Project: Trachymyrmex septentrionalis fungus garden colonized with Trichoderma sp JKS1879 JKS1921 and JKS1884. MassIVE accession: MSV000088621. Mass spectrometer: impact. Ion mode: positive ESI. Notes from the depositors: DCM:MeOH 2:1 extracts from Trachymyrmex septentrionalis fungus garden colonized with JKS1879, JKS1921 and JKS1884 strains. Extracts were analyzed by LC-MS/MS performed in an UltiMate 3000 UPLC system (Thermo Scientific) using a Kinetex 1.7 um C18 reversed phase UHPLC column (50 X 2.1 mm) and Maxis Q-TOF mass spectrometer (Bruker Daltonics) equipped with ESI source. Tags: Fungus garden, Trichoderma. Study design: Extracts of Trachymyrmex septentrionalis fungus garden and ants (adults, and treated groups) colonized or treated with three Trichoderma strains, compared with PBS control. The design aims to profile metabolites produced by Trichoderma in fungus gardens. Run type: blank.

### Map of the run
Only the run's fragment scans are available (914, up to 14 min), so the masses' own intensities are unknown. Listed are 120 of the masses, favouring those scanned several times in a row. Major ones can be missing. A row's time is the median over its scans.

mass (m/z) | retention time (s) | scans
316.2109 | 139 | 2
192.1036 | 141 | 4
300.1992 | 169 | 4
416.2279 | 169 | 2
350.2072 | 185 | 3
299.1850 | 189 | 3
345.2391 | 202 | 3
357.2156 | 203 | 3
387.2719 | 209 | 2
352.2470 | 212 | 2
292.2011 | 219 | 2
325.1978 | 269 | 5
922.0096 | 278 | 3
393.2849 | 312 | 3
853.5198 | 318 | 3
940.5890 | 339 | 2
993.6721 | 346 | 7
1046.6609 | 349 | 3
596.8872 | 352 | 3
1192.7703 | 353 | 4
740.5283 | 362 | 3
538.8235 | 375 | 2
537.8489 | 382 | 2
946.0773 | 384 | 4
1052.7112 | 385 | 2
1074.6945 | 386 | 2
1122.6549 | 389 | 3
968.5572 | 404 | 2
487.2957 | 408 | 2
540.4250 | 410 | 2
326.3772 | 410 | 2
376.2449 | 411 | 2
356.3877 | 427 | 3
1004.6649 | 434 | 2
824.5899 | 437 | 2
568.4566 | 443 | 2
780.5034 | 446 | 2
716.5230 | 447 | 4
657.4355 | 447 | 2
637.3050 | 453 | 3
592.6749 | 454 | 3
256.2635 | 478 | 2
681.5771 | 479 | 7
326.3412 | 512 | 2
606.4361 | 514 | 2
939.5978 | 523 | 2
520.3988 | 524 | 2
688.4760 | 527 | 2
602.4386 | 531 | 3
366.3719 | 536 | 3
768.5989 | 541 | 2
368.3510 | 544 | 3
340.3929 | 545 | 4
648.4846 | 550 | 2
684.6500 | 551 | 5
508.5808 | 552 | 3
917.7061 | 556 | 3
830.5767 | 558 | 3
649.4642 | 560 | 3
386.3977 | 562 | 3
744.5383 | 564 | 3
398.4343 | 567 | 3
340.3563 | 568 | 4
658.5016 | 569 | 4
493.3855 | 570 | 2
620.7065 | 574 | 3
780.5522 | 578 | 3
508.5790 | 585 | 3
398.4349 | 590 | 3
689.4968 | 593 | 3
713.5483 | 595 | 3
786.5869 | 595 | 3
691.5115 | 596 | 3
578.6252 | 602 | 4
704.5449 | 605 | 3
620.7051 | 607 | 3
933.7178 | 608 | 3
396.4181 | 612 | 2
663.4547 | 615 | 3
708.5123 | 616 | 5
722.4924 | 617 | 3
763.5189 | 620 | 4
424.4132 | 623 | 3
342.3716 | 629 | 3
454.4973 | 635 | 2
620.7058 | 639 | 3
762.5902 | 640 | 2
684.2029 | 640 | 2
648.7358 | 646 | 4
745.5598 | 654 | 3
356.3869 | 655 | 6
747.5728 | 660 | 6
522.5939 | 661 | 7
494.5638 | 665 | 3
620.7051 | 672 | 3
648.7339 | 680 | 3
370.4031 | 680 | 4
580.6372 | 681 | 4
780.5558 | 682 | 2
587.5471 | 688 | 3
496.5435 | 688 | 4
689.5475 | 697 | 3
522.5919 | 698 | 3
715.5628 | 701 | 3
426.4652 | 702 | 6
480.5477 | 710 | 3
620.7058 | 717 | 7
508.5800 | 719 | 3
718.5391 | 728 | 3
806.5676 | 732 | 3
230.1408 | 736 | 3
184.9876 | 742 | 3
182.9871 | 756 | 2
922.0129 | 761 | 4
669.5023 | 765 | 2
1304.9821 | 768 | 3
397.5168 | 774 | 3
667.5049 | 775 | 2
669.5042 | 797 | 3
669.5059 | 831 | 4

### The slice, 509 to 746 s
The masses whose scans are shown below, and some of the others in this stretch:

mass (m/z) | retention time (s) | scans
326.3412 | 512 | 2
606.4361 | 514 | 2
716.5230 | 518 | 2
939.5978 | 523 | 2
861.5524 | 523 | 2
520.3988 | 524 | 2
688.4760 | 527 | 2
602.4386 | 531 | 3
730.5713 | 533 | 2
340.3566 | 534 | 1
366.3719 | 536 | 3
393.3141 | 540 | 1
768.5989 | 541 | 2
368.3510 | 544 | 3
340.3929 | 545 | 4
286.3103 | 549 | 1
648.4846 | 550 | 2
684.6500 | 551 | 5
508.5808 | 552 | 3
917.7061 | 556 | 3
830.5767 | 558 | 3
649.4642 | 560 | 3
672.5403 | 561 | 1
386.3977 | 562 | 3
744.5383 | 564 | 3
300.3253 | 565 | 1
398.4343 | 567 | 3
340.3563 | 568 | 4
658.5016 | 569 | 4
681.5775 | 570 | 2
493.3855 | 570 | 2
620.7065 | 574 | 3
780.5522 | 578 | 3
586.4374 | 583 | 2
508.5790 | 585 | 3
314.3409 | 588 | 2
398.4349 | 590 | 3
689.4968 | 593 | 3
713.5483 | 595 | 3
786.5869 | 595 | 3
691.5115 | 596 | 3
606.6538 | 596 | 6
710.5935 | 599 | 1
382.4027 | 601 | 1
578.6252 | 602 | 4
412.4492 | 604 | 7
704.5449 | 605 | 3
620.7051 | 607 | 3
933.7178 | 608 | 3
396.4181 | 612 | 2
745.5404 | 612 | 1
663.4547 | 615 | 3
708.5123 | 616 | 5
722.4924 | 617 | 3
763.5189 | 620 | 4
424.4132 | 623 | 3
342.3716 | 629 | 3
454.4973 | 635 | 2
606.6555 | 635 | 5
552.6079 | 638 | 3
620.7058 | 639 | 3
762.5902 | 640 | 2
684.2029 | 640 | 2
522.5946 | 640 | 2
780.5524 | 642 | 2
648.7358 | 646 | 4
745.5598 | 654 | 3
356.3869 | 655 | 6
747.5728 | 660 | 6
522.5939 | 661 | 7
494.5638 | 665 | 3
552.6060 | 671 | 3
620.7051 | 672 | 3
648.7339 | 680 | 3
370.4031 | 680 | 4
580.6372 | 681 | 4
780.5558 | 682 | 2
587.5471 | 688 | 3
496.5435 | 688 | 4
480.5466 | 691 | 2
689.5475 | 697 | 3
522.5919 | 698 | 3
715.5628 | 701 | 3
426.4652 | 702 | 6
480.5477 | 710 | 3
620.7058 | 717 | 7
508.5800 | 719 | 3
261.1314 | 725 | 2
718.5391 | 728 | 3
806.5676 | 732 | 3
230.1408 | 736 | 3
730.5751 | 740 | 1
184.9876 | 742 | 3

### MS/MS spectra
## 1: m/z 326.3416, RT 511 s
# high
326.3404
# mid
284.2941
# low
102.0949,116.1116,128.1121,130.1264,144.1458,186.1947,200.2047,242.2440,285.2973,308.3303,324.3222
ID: Formula candidates: C21H44NO+ 0.64. Top candidate: [M+H]+ of C21H43NO.

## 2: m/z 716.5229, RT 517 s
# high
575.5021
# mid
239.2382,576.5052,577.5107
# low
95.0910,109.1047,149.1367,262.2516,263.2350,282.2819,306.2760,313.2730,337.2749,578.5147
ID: [M+H]+ of PE 34:2, C39H74NO8P (rule-based lipid annotation).
Peak assignments:
  337.2749: C21H37O3+
  313.2730: C19H37O3+
  282.2819: C18H36NO+
  239.2382: C16H31O+

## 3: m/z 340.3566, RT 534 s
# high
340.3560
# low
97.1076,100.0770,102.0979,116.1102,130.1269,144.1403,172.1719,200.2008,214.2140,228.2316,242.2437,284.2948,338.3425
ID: Mass differences fit C4H8 to 284.2948. Small ions: 100.0770 C5H10NO+.

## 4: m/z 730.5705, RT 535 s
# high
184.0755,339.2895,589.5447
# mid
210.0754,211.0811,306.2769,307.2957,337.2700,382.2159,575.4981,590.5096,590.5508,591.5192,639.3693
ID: Best ion formula, uncertain: C41H81NO7P+. Confidence 0.75. Likely class: Glycerophospholipids.
Peak assignments:
  575.4981: C36H65NO4+•
  339.2895: C21H39O3+

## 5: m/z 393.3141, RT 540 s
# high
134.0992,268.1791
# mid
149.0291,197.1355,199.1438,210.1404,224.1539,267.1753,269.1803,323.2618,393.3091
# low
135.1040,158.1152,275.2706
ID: Best ion formula, uncertain: C28H41O+. This scan alone may not settle the call. Some main peaks are unassigned, so the spectrum may be mixed.

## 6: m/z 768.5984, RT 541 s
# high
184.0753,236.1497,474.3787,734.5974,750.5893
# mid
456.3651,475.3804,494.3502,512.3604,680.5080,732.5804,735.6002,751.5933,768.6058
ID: Mass differences fit H2O to 750.5893, 2 H2O to 732.5804.

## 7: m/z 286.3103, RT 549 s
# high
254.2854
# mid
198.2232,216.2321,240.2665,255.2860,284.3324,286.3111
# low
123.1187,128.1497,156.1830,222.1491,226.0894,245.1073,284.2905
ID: Likely formula C18H39NO ([M+H]+, ion C18H40NO+). Confidence 0.94.
Peak assignments:
  286.3111: C18H40NO+ (precursor)
  254.2854: C17H36N+ loss of CH4O
  216.2321: C13H30NO+ loss of C5H10
  198.2232: C13H28N+ loss of C5H12O
  123.1187: C9H15+

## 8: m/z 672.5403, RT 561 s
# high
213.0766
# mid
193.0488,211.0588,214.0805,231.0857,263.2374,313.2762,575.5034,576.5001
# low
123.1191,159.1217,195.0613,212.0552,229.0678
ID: Best ion formula, uncertain: C38H74NO8+. Confidence 0.57.
Peak assignments:
  576.5001: C36H66NO4+
  575.5034: C37H67O4+
  313.2762: C19H37O3+
  263.2374: C18H31O+
  213.0766: C10H13O5+
  212.0552: C9H10NO5+

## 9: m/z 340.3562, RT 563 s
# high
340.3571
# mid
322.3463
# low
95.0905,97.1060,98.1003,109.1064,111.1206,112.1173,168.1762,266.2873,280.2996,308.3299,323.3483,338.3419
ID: Likely formula C22H45NO ([M+H]+, ion C22H46NO+). Confidence 0.90.
Possible structures for C22H45NO [M+H]+ (probability):
  2-[[(Z)-icos-11-enyl]amino]ethanol, CCCCCCCCC=CCCCCCCCCCCNCCO 0.28
  3-(nonadec-1-enylamino)propan-1-ol, CCCCCCCCCCCCCCCCCC=CNCCCO 0.06
  CCCCCCCCCCCCCCCCC1CCC(O)C(C)N1 (in silico) 0.03
  not listed 0.63
Peak assignments:
  340.3571: C22H46NO+ (precursor)
  322.3463: C22H44N+ loss of H2O
  280.2996: C19H38N+ loss of C3H8O
  168.1762: C11H22N+

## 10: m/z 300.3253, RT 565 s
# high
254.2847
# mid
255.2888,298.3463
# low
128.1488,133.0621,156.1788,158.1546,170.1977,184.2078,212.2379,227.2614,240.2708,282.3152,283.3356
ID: Ion formula C19H42NO+; adduct and structure open. Confidence 1.00.
Peak assignments:
  282.3152: C19H40N+ loss of H2O
  254.2847: C17H36N+ loss of C2H6O
  240.2708: C16H34N+ loss of C3H8O

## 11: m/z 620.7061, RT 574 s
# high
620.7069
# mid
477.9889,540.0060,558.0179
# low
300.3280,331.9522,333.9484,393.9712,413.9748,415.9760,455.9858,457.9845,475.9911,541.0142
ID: Likely inorganic or metal-containing ion. Confidence 0.80.

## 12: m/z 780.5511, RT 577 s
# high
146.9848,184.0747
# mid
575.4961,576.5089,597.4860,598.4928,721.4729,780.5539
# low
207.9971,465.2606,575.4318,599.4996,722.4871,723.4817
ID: Best ion formula, uncertain: C42H80NNaO8P+. Confidence 0.62. Likely class: Glycerophospholipids.
Peak assignments:
  780.5539: C42H80NNaO8P+ (precursor)
  598.4928: C33H70NNaO4P+
  146.9848: C4H4O4P+

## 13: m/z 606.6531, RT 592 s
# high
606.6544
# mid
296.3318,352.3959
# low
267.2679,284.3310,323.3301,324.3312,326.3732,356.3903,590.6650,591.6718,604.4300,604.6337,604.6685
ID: Likely siloxane background ion. This scan alone may not settle the call. Confidence 0.92.

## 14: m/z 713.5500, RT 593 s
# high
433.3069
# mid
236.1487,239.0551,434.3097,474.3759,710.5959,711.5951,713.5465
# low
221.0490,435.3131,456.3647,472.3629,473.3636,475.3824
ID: Best ion formula, uncertain: C46H74NaO4+. Confidence 0.63.
Peak assignments:
  713.5465: C46H74NaO4+ (precursor)
  475.3824: C30H51O4+
  474.3759: C30H50O4+•
  433.3069: C28H42NaO2+

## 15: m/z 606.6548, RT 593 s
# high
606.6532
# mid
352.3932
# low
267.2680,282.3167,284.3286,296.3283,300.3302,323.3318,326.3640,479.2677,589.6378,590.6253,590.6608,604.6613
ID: Likely siloxane background ion. This scan alone may not settle the call. Confidence 0.92.

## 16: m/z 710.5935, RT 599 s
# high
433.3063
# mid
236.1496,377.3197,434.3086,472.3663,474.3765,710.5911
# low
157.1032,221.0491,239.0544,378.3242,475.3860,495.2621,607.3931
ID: Best ion formula, uncertain: C42H80NO7+. Confidence 0.57.
Peak assignments:
  710.5911: C42H80NO7+ (precursor)
  472.3663: C26H50NO6+
  377.3197: C28H41+
  236.1496: C10H22NO5+
  157.1032: C12H13+

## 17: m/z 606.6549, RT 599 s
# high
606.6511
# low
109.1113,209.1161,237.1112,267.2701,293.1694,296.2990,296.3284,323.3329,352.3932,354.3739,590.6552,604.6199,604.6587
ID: Likely siloxane background ion. This scan alone may not settle the call. Confidence 0.93.

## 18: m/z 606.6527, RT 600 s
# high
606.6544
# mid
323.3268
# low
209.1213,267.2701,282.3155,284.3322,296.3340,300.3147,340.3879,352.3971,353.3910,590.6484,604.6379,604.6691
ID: Likely siloxane background ion. This scan alone may not settle the call. Confidence 0.93.

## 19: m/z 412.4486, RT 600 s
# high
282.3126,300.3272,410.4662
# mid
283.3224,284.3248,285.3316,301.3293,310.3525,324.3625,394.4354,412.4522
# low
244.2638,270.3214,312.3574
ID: Best ion formula, uncertain: C27H58NO+. This scan alone may not settle the call. Some main peaks are unassigned, so the spectrum may be mixed.

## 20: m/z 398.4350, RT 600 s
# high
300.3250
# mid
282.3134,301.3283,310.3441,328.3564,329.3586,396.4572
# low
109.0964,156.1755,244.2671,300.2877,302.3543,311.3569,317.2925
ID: Best ion formula, uncertain: C26H56NO+. This scan alone may not settle the call.

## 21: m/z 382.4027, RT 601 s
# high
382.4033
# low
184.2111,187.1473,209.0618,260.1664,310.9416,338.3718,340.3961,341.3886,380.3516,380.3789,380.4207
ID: Best ion formula, uncertain: C25H52NO+. This scan alone may not settle the call.

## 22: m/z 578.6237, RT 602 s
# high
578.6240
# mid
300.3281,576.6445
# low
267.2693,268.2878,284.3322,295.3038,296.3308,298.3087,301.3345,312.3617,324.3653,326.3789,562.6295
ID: Best ion formula, uncertain: C39H80NO+. Confidence 0.57.
Peak assignments:
  578.6240: C39H80NO+ (precursor)
  326.3789: C22H48N+
  324.3653: C22H46N+
  312.3617: C21H46N+
  300.3281: C19H42NO+
  296.3308: C20H42N+
  284.3322: C19H42N+
  267.2693: C18H35O+

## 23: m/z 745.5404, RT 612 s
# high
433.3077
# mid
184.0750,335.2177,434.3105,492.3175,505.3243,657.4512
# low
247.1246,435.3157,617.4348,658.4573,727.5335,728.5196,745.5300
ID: No confident match or formula.

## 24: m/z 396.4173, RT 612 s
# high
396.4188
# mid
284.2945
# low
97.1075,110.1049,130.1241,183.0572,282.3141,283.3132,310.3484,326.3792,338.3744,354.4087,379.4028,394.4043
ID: Best ion formula, uncertain: C26H54NO+. This scan alone may not settle the call.

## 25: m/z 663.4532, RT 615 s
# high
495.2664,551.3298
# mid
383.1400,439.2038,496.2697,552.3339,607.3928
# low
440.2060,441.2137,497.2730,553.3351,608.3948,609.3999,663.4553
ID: Tris(2,4-di-tert-butylphenyl)phosphate, C42H63O4P, [M+H]+, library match (level 2). SMILES CC(C)(C)c1ccc(OP(=O)(Oc2ccc(C(C)(C)C)cc2C(C)(C)C)Oc2ccc(C(C)(C)C)cc2C(C)(C)C)c(C(C)(C)C)c1. (Organic acids and derivatives / Organic phosphoric acids and derivatives).
Peak assignments:
  663.4553: C42H64O4P+ (precursor)
  607.3928: C38H56O4P+ loss of C4H8
  551.3298: C34H48O4P+
  495.2664: C30H40O4P+
  439.2038: C26H32O4P+
  383.1400: C22H24O4P+

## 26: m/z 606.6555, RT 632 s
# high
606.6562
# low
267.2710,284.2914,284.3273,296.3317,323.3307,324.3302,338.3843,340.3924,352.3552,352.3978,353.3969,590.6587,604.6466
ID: Formula candidates: C41H84NO+ 0.59. Assuming C41H84NO+: fragment formulas: 352.3978 C24H50N+, 324.3302 C21H42NO+, 323.3307 C22H43O+, 296.3317 C20H42N+, 267.2710 C18H35O+.

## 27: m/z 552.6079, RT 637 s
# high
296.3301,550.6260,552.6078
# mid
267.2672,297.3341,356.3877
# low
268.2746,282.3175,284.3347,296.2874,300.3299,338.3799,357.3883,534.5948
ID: Best ion formula, uncertain: C37H78NO+.

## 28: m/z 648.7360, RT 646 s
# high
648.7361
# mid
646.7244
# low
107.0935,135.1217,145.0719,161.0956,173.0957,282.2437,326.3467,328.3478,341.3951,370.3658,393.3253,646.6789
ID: Best ion formula, uncertain: C45H94N+.

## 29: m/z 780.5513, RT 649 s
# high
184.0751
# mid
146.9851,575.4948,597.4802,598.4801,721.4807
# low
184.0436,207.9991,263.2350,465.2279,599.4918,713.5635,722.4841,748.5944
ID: Best ion formula, uncertain: C42H80NNaO8P+. Confidence 0.62. Likely class: Glycerophospholipids.
Peak assignments:
  721.4807: C39H71NaO8P+ loss of C3H9N
  263.2350: C16H32NaO+
  207.9991: C3H8NNaO6P+
  146.9851: C4H4O4P+

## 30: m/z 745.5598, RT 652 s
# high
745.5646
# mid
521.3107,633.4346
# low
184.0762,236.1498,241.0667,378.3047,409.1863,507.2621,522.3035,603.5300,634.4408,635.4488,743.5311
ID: Not annotated.

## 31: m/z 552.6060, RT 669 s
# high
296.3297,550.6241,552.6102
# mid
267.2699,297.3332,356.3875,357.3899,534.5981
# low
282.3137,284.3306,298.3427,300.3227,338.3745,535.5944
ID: Best ion formula, uncertain: C37H78NO+.

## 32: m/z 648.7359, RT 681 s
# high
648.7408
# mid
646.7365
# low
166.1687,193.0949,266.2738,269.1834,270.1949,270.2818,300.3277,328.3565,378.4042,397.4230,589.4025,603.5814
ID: Best ion formula, uncertain: C45H94N+. This scan alone may not settle the call.

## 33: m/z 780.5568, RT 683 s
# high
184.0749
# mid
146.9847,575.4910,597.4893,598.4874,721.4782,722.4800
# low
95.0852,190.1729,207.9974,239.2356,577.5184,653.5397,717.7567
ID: Best ion formula, uncertain: C42H80NNaO8P+. Confidence 0.62. Likely class: Glycerophospholipids.
Peak assignments:
  722.4800: C38H70NNaO8P+ loss of C4H10
  721.4782: C39H71NaO8P+ loss of C3H9N
  146.9847: C4H4O4P+
  95.0852: C7H11+

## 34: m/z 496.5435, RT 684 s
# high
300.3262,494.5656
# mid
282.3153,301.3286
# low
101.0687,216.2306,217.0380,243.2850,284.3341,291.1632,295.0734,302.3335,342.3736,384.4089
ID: Ion formula C33H70NO+; adduct and structure open. Confidence 1.00.
Peak assignments:
  300.3262: C19H42NO+
  284.3341: C19H42N+
  282.3153: C19H40N+

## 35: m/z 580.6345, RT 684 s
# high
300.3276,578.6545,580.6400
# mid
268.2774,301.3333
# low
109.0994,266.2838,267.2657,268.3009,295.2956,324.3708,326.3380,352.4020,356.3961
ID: Best ion formula, uncertain: C39H82NO+. This scan alone may not settle the call.

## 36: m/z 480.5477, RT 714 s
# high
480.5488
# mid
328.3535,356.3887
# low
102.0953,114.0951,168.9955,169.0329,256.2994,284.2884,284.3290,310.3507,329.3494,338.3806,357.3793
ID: Best ion formula, uncertain: C33H70N+. This scan alone may not settle the call.

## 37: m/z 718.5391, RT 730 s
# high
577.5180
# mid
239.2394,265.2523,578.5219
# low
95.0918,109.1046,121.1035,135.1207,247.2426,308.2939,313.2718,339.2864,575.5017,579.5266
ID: PE 34:1, C39H76NO8P, [M+H]+; phosphatidylethanolamine by its class-specific fragments.
Peak assignments:
  265.2523: C18H33O+
  239.2394: C16H31O+

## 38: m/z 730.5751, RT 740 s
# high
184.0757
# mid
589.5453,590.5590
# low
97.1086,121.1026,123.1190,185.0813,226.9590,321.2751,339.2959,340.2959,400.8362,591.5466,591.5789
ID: Best ion formula, uncertain: C41H81NO7P+. Confidence 0.75. Likely class: Glycerophospholipids.
Peak assignments:
  591.5789: C39H75O3+
  591.5466: C35H76O4P+
  121.1026: C9H13+

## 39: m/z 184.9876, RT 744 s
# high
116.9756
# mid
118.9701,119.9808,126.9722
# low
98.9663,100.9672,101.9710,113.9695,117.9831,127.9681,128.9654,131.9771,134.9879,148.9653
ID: Likely inorganic or metal-containing ion. Confidence 0.80.

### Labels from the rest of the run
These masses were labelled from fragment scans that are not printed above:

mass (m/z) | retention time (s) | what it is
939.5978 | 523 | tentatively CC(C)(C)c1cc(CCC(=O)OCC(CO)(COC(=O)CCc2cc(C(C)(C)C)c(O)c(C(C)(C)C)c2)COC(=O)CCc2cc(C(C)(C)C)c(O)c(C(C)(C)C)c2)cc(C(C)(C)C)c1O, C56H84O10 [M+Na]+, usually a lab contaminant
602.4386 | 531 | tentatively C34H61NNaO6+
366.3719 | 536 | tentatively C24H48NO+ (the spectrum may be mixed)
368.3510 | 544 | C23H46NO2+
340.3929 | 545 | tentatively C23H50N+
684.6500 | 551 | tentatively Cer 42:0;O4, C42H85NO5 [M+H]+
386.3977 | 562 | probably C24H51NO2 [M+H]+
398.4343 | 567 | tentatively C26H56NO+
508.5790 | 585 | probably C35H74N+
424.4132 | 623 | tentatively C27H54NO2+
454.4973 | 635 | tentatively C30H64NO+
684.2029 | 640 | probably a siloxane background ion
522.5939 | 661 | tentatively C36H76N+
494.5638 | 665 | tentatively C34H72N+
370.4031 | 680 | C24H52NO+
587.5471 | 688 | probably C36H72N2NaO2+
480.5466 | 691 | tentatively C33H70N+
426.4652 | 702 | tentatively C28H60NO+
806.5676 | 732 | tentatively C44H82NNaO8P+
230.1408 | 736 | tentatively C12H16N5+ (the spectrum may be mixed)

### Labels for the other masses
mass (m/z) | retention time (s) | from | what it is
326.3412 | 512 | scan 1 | unlabelled
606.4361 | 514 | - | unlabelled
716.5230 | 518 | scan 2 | PE 34:2, C39H74NO8P [M+H]+
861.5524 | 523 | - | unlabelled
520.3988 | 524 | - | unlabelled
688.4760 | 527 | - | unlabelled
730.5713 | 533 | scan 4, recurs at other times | tentatively C41H81NO7P+ (perhaps background, or a peak's tail)
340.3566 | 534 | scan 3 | unlabelled
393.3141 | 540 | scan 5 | tentatively C28H41O+ (the spectrum may be mixed)
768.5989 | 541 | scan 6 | unlabelled
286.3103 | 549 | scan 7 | probably C18H39NO [M+H]+
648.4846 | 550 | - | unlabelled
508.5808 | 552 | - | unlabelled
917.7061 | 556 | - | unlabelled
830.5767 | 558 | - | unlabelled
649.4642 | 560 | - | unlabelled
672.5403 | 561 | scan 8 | tentatively C38H74NO8+
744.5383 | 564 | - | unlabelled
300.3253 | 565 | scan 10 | C19H42NO+
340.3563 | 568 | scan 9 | probably C22H45NO [M+H]+
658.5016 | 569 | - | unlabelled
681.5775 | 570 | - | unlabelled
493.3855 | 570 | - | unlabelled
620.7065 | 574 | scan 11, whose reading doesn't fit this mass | unlabelled
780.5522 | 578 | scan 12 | tentatively C42H80NNaO8P+
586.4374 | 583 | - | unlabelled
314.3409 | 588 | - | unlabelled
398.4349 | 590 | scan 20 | tentatively C26H56NO+
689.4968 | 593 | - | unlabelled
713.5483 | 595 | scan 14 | tentatively C46H74NaO4+
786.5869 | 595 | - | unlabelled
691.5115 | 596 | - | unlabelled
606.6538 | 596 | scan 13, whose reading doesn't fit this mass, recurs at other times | unlabelled (perhaps background, or a peak's tail)
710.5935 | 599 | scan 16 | tentatively C42H80NO7+
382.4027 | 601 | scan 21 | tentatively C25H52NO+
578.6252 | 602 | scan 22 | tentatively C39H80NO+
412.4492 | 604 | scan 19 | tentatively C27H58NO+ (the spectrum may be mixed)
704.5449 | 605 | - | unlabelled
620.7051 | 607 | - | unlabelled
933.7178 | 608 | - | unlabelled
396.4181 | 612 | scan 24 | tentatively C26H54NO+
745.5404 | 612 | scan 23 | unlabelled
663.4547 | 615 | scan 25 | putatively Tris(2,4-di-tert-butylphenyl)phosphate, C42H63O4P [M+H]+, usually a lab contaminant
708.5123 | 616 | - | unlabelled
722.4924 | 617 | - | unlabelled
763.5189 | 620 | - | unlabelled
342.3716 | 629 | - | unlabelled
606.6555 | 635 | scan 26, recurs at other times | unlabelled (perhaps background, or a peak's tail)
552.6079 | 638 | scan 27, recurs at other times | tentatively C37H78NO+ (perhaps background, or a peak's tail)
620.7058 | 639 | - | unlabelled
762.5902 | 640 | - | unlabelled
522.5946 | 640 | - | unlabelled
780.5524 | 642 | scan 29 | tentatively C42H80NNaO8P+
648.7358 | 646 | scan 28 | tentatively C45H94N+
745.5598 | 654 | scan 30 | unlabelled
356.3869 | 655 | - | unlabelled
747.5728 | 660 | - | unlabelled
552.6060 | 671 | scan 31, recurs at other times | tentatively C37H78NO+ (perhaps background, or a peak's tail)
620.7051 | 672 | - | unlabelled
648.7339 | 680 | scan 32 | tentatively C45H94N+
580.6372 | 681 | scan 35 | tentatively C39H82NO+
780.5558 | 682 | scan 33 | tentatively C42H80NNaO8P+
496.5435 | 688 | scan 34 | C33H70NO+
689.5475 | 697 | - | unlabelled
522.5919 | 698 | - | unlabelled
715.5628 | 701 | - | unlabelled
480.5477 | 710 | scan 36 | tentatively C33H70N+
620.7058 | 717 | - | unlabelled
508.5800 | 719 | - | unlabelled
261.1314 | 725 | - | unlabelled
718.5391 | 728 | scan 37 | PE 34:1, C39H76NO8P [M+H]+
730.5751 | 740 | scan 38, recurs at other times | tentatively C41H81NO7P+ (perhaps background, or a peak's tail)
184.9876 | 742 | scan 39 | probably an inorganic or metal-containing ion